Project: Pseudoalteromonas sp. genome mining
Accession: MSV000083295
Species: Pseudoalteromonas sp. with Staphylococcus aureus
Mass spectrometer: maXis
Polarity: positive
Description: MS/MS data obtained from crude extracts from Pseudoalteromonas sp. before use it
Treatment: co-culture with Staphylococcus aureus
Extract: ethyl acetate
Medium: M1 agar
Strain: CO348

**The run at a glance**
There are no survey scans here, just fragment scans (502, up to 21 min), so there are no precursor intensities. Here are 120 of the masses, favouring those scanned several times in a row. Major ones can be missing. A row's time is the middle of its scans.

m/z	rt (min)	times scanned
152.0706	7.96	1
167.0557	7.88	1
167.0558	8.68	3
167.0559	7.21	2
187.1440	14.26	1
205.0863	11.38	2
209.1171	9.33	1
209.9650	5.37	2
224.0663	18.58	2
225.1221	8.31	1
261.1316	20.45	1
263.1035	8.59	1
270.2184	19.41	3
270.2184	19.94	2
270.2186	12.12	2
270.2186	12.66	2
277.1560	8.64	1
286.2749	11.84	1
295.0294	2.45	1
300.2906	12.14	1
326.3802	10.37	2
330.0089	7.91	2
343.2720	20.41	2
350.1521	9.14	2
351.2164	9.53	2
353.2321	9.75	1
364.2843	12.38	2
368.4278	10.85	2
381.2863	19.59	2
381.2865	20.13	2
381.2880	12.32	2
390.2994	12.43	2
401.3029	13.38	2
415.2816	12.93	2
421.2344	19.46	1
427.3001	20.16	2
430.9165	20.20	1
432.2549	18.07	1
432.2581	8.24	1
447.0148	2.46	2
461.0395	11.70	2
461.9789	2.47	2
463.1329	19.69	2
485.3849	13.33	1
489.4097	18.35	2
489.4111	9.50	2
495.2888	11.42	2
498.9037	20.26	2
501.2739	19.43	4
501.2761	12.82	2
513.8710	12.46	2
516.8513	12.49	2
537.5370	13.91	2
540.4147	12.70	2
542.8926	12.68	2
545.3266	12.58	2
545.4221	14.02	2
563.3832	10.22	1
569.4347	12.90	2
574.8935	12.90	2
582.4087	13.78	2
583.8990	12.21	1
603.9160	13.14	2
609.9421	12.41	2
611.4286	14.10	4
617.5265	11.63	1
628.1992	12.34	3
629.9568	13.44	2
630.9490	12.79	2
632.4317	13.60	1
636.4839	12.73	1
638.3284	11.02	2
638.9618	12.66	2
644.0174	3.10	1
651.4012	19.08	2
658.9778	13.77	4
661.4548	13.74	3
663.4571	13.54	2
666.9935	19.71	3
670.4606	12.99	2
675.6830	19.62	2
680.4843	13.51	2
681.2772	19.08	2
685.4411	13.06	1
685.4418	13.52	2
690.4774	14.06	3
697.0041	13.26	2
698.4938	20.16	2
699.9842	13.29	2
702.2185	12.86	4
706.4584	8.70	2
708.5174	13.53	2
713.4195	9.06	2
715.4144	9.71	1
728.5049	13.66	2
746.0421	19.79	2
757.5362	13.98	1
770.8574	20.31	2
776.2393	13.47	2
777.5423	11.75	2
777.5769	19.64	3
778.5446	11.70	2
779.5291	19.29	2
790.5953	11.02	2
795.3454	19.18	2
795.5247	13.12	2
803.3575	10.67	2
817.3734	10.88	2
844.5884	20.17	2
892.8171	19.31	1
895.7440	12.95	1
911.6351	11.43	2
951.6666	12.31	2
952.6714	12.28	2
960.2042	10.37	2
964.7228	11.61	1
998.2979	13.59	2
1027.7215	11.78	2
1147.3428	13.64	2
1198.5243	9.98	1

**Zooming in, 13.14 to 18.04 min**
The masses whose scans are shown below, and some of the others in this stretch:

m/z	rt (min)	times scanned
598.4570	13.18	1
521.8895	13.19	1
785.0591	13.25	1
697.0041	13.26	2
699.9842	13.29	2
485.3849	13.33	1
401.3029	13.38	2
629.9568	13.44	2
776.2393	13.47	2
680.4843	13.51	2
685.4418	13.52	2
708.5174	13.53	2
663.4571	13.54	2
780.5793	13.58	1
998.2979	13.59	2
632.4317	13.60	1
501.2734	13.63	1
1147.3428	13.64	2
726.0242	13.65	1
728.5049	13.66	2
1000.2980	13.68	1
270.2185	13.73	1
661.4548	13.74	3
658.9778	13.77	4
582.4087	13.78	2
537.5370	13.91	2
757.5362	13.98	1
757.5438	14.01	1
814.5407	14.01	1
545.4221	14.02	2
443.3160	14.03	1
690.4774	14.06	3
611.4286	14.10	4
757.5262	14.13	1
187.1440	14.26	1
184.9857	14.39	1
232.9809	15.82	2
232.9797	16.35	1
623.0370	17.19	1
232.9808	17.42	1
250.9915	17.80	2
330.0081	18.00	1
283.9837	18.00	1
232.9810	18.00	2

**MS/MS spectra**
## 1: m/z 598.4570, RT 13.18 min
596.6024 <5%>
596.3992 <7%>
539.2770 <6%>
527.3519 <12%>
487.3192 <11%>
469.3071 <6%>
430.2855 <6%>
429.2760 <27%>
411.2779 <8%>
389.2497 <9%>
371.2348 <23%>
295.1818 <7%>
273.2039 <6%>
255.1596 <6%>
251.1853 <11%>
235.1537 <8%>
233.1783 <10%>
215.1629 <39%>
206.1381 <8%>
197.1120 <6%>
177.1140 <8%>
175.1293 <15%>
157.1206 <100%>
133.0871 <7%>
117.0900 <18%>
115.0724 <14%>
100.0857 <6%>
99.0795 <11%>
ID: Tentative composition C30H64NO10+. Estimated probability 0.56.
Peak assignments: 99.0795 C6H11O+ | 117.0900 C6H13O2+ | 133.0871 C6H13O3+ | 157.1206 C9H17O2+ | 206.1381 C9H20NO4+ | 215.1629 C12H23O3+ | 235.1537 C11H23O5+ | 251.1853 C12H27O5+ | 255.1596 C14H23O4+ | 273.2039 C15H29O4+

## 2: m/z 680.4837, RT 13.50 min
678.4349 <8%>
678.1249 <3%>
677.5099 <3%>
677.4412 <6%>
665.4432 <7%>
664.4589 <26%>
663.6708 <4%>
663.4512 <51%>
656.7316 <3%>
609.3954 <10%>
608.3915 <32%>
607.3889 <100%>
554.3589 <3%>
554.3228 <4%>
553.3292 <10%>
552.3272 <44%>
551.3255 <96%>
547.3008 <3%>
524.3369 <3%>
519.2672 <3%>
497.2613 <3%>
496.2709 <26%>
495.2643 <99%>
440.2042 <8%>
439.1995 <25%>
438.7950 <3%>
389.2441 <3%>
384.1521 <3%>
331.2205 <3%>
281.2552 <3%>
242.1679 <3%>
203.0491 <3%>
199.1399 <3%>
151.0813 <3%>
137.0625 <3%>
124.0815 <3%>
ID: Tentative composition C42H67NO4P+. Estimated probability 0.75. Class: Organic phosphoric acids and derivatives.
Peak assignments: 439.1995 C26H32O4P+ | 495.2643 C30H40O4P+ | 551.3255 C34H48O4P+ | 607.3889 C38H56O4P+ | 663.4512 C42H64O4P+

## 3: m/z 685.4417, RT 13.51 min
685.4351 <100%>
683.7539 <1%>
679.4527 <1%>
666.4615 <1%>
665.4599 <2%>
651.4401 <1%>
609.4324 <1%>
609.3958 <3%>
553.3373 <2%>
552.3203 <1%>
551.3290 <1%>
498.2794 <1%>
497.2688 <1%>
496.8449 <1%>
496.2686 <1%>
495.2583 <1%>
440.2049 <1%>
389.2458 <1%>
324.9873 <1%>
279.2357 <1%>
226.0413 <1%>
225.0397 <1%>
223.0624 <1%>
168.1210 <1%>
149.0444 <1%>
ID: Tentative composition C42H63NaO4P+. Another ion of the same compound would help confirm this.

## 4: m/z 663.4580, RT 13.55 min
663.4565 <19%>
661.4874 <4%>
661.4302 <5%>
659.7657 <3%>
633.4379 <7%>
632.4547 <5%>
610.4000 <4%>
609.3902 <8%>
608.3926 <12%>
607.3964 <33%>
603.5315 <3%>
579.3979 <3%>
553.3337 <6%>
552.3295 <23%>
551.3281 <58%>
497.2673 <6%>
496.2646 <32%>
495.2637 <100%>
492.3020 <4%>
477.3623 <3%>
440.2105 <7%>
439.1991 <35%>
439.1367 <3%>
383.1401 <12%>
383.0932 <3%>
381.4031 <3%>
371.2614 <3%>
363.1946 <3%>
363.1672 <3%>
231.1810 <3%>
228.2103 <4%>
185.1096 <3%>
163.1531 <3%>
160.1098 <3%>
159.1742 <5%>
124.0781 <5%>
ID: Likely Tris(2,4-di-tert-butylphenyl)phosphate, CC(C)(C)c1ccc(OP(=O)(Oc2ccc(C(C)(C)C)cc2C(C)(C)C)Oc2ccc(C(C)(C)C)cc2C(C)(C)C)c(C(C)(C)C)c1 (C42H63O4P, [M+H]+). Estimated probability 0.82. Class: Organic phosphoric acids and derivatives.
Peak assignments: 159.1742 C10H23O+ | 383.1401 C22H24O4P+ | 439.1991 C26H32O4P+ | 495.2637 C30H40O4P+ | 551.3281 C34H48O4P+ | 607.3964 C38H56O4P+ | 633.4379 C41H62O3P+ | 663.4565 precursor
Possible structures for C42H63O4P [M+H]+ (probability): Tris(2,4-di-tert-butylphenyl)phosphate, CC(C)(C)c1ccc(OP(=O)(Oc2ccc(C(C)(C)C)cc2C(C)(C)C)Oc2ccc(C(C)(C)C)cc2C(C)(C)C)c(C(C)(C)C)c1 (0.82) | other (0.18)

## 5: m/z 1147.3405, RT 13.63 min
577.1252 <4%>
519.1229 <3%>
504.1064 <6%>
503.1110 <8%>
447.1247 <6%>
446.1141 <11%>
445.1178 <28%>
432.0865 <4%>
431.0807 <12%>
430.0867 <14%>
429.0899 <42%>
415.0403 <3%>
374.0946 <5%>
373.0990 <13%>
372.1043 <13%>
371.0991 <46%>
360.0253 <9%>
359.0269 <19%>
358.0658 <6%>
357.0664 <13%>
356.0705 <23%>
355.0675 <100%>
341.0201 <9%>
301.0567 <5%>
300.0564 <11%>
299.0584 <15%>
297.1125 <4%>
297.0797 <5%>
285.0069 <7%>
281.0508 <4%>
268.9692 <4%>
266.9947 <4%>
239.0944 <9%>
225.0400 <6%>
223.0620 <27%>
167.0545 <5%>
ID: Likely siloxane background ion. Estimated probability 0.95.

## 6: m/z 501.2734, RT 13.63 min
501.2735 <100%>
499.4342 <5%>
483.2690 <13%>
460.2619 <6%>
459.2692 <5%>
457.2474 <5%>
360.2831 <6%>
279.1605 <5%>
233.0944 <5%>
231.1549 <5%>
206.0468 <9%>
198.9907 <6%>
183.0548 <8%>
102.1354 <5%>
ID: Tentative composition C27H33N8O2+. Estimated probability 0.88.
Peak assignments: 183.0548 C11H7N2O+ | 231.1549 C8H19N6O2+ | 233.0944 C17H13O+ | 279.1605 C17H19N4+ | 457.2474 C25H29N8O+ | 501.2735 precursor

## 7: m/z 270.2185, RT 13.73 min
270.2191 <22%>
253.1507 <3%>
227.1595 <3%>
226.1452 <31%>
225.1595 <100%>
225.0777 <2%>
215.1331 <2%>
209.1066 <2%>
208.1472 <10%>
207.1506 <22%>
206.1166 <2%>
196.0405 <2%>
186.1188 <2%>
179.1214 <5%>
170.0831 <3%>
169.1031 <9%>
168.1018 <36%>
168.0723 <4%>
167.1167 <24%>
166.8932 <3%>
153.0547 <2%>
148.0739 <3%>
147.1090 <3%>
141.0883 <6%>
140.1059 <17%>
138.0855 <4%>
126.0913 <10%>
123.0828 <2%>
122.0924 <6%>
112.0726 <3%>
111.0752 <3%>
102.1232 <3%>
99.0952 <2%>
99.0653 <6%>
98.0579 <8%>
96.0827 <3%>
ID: Tentative composition C14H28N3O2+. Estimated probability 0.74.
Peak assignments: 122.0924 C3H12N3O2+ | 126.0913 C7H12NO+ | 140.1059 C8H14NO+ | 167.1167 C9H15N2O+ | 168.1018 C9H14NO2+ | 207.1506 C12H19N2O+ | 225.1595 C12H21N2O2+ | 270.2191 precursor

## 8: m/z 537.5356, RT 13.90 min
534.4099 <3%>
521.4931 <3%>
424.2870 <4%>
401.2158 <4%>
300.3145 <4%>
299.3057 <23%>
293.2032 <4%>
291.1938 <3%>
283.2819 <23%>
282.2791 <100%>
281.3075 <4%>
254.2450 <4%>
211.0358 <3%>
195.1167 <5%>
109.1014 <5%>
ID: Likely formula C34H68N2O2 ([M+H]+, ion C34H69N2O2+). Estimated probability 0.95. Class: Fatty Acyls.
Peak assignments: 109.1014 C8H13+ | 282.2791 C18H36NO+ | 299.3057 C18H39N2O+
Possible structures for C34H68N2O2 [M+H]+ (probability): N-[2-(hexadecanoylamino)ethyl]hexadecanamide, CCCCCCCCCCCCCCCC(=O)NCCNC(=O)CCCCCCCCCCCCCCC (0.38) | other (0.62)

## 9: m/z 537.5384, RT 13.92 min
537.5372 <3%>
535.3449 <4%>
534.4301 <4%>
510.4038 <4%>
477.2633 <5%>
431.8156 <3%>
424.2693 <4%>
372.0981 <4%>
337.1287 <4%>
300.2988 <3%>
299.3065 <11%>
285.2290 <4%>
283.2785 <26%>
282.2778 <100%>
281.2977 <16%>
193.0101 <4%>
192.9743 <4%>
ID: Likely formula C34H68N2O2 ([M+H]+, ion C34H69N2O2+). Estimated probability 0.97. Class: Fatty Acyls.
Peak assignments: 281.2977 C18H37N2+ | 282.2778 C18H36NO+ | 299.3065 C18H39N2O+ | 537.5372 precursor
Possible structures for C34H68N2O2 [M+H]+ (probability): N-[2-(hexadecanoylamino)ethyl]hexadecanamide, CCCCCCCCCCCCCCCC(=O)NCCNC(=O)CCCCCCCCCCCCCCC (0.38) | other (0.62)

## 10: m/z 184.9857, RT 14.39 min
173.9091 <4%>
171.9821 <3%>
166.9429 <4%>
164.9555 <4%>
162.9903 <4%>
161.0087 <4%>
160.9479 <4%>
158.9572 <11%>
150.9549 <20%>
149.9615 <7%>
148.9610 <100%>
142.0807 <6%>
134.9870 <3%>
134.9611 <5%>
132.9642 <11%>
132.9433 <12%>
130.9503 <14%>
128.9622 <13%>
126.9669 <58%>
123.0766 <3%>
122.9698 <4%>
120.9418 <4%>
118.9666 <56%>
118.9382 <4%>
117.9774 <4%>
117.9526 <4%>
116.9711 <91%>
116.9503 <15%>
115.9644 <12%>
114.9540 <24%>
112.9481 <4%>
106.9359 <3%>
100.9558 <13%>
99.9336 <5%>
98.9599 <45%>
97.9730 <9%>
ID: Likely inorganic or metal-containing ion. Estimated probability 0.80.

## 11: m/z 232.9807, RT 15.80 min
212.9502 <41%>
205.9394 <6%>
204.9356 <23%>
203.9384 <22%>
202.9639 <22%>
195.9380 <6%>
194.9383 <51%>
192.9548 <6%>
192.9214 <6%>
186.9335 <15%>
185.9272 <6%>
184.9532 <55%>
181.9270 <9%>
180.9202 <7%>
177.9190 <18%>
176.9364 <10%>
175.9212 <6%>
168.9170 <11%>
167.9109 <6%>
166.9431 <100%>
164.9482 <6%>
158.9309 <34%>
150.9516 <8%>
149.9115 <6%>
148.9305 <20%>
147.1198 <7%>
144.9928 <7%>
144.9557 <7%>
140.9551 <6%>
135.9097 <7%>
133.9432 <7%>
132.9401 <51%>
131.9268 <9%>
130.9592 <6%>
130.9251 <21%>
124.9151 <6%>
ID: Likely inorganic or metal-containing ion. Estimated probability 0.80.

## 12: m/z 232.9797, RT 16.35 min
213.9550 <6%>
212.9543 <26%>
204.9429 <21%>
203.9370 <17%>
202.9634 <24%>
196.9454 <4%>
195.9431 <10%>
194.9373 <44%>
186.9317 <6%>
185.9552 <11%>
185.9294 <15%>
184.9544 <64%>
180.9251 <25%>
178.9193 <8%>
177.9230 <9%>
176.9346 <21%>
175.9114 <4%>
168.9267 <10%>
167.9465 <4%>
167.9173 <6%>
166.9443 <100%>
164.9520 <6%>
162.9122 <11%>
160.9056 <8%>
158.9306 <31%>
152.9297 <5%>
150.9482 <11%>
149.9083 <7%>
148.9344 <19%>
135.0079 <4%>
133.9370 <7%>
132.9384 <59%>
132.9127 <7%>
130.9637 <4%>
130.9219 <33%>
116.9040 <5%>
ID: Likely inorganic or metal-containing ion. Estimated probability 0.80.

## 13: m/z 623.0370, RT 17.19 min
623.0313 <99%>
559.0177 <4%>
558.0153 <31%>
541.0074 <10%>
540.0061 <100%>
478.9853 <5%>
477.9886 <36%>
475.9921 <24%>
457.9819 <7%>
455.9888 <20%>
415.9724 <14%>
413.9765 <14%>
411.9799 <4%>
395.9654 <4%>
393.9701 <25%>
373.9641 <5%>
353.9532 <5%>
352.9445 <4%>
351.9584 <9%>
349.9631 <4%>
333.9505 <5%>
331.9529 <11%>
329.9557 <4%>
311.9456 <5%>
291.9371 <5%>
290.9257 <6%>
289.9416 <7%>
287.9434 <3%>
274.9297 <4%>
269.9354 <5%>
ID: Likely inorganic or metal-containing ion. This scan alone may not settle the call. Estimated probability 0.77.

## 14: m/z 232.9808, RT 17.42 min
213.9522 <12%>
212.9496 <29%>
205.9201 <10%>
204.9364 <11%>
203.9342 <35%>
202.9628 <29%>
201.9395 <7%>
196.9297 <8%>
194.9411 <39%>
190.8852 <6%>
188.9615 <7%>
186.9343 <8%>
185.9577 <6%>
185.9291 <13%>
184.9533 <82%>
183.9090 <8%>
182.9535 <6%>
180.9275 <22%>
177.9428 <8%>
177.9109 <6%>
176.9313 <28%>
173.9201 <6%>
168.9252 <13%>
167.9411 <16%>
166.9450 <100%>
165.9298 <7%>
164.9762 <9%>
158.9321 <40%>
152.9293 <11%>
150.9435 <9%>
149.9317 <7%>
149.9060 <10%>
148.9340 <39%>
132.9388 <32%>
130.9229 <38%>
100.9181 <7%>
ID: Likely inorganic or metal-containing ion. Estimated probability 0.80.

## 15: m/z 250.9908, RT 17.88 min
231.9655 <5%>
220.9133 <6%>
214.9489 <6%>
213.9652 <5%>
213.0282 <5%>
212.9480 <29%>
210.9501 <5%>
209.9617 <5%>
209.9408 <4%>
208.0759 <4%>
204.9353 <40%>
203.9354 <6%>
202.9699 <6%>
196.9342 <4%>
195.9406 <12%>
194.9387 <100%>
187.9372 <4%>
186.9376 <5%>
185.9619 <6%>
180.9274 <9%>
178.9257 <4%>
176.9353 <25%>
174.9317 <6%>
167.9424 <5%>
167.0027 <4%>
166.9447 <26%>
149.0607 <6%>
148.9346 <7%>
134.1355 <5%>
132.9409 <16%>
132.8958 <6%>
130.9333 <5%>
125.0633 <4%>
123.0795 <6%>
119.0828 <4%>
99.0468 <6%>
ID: Tentative composition C9H10Cl3N2+. Estimated probability 0.59.
Peak assignments: 185.9619 C5H7Cl3N+ | 204.9353 C8H4Cl3+ | 209.9617 C7H7Cl3N+

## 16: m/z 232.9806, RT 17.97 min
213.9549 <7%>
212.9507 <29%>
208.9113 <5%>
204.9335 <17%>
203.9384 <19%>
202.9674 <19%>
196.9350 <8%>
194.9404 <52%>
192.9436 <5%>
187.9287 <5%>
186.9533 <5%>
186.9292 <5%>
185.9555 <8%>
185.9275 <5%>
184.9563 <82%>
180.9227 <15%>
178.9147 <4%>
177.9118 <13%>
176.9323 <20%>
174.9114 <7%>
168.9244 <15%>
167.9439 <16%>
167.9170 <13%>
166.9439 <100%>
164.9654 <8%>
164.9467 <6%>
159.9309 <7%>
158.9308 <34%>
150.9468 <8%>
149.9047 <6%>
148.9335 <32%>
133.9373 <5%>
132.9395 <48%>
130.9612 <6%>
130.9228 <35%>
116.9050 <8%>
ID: Likely inorganic or metal-containing ion. Estimated probability 0.80.

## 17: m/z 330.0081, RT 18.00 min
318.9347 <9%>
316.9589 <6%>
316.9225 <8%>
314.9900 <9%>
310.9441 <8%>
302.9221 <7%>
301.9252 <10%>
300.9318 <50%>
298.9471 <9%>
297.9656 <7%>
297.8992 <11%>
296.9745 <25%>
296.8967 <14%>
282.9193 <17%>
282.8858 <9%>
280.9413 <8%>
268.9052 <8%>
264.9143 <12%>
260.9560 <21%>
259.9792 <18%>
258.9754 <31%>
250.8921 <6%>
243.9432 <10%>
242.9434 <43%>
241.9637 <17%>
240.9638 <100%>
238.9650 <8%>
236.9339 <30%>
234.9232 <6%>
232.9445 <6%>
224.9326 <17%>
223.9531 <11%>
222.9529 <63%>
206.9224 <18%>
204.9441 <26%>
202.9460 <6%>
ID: Likely inorganic or metal-containing ion. Estimated probability 0.80.

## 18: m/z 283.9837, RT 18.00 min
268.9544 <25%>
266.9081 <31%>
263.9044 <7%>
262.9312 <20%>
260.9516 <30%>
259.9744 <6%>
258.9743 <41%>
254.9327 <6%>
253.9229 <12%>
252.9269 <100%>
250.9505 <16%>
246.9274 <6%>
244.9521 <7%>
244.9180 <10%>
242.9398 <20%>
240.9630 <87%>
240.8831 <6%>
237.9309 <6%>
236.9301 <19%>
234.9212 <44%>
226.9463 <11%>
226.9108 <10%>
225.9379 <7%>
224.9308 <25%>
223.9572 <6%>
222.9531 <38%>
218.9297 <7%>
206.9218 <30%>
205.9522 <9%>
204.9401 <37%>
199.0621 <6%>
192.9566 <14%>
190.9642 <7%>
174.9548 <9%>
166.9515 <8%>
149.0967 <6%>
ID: Likely inorganic or metal-containing ion. Estimated probability 0.80.

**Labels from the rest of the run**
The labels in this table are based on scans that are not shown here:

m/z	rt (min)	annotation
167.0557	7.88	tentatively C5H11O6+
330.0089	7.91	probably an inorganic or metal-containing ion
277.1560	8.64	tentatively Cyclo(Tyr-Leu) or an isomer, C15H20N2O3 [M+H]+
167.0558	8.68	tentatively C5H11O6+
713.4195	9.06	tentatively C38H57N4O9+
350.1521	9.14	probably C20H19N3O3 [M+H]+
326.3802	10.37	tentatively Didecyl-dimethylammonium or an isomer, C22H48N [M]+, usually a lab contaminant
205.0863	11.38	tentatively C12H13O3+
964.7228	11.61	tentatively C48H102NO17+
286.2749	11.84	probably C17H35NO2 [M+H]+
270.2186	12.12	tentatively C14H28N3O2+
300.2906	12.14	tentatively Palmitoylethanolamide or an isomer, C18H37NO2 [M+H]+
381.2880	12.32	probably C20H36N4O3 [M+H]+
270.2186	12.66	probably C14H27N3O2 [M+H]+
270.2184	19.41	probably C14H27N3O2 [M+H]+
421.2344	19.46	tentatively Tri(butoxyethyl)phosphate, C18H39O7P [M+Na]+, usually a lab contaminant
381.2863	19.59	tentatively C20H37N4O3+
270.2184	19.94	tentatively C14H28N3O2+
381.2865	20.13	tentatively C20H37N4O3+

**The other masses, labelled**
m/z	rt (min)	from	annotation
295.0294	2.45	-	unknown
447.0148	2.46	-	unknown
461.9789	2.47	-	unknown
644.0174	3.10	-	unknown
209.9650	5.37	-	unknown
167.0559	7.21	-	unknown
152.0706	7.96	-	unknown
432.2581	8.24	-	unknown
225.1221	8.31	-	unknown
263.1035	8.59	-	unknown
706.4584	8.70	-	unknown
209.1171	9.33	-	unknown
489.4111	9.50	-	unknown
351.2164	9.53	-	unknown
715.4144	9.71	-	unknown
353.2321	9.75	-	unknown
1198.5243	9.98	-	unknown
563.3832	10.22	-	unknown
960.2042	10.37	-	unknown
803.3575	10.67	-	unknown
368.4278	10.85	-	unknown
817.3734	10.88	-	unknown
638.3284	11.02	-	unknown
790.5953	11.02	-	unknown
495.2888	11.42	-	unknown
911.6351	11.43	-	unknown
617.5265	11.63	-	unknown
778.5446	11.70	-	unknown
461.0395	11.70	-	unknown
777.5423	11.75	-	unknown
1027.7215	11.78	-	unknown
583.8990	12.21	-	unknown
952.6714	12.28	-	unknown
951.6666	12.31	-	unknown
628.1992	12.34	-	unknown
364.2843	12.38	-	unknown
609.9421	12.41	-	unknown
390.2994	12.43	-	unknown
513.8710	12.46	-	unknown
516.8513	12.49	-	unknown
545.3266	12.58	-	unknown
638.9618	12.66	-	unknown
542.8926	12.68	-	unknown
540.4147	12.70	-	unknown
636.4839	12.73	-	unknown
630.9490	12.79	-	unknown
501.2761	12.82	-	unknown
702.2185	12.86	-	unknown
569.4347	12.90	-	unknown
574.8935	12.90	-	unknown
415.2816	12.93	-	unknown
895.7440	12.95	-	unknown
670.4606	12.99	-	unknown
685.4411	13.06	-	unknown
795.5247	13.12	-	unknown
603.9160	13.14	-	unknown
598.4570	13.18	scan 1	tentatively C30H64NO10+
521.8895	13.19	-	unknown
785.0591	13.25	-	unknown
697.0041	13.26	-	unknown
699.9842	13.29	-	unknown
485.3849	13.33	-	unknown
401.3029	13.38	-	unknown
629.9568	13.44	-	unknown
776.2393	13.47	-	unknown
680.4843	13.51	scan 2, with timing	probably [M+NH4]+ of the molecule that gives 663.4571 (likely Tris(2,4-di-tert-butylphenyl)phosphate), usually a lab contaminant
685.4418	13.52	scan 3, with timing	probably [M+Na]+ of the molecule that gives 663.4571 (likely Tris(2,4-di-tert-butylphenyl)phosphate), usually a lab contaminant
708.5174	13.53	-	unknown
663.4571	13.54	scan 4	likely Tris(2,4-di-tert-butylphenyl)phosphate, C42H63O4P [M+H]+, usually a lab contaminant
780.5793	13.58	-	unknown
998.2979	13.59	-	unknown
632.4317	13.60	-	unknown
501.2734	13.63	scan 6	tentatively C27H33N8O2+
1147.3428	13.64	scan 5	probably a siloxane background ion
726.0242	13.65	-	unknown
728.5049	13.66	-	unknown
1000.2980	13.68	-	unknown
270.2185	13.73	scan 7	tentatively C14H28N3O2+
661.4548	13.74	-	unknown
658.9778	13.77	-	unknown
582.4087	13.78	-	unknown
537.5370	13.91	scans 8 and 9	probably C34H68N2O2 [M+H]+
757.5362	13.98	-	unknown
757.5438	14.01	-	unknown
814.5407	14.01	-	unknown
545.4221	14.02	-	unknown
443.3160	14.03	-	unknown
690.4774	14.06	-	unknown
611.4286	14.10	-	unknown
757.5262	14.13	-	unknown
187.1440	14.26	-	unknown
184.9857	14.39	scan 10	probably an inorganic or metal-containing ion
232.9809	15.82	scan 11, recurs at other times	probably an inorganic or metal-containing ion (perhaps background, or a peak's tail)
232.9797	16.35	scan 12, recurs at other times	probably an inorganic or metal-containing ion (perhaps background, or a peak's tail)
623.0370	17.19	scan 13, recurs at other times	probably an inorganic or metal-containing ion (perhaps background, or a peak's tail)
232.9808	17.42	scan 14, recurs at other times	probably an inorganic or metal-containing ion (perhaps background, or a peak's tail)
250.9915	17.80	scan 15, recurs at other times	tentatively C9H10Cl3N2+ (perhaps background, or a peak's tail)
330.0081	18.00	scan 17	probably an inorganic or metal-containing ion
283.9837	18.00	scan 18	probably an inorganic or metal-containing ion
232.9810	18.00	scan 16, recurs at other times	probably an inorganic or metal-containing ion (perhaps background, or a peak's tail)
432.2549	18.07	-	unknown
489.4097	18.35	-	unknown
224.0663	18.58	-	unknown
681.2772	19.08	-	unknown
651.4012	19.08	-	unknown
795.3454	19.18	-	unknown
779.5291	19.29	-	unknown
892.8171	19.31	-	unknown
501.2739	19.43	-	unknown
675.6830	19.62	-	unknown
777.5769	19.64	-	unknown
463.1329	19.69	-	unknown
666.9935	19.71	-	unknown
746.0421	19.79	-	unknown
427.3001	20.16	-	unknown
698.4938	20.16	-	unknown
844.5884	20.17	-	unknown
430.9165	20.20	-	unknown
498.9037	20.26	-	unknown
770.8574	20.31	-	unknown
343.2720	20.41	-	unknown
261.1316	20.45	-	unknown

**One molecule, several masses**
- At 13.54 min, 3 masses probably come from one molecule, likely Tris(2,4-di-tert-butylphenyl)phosphate (C42H63O4P), usually a lab contaminant: 663.4571 [M+H]+, 685.4418 [M+Na]+ and 680.4843 [M+NH4]+.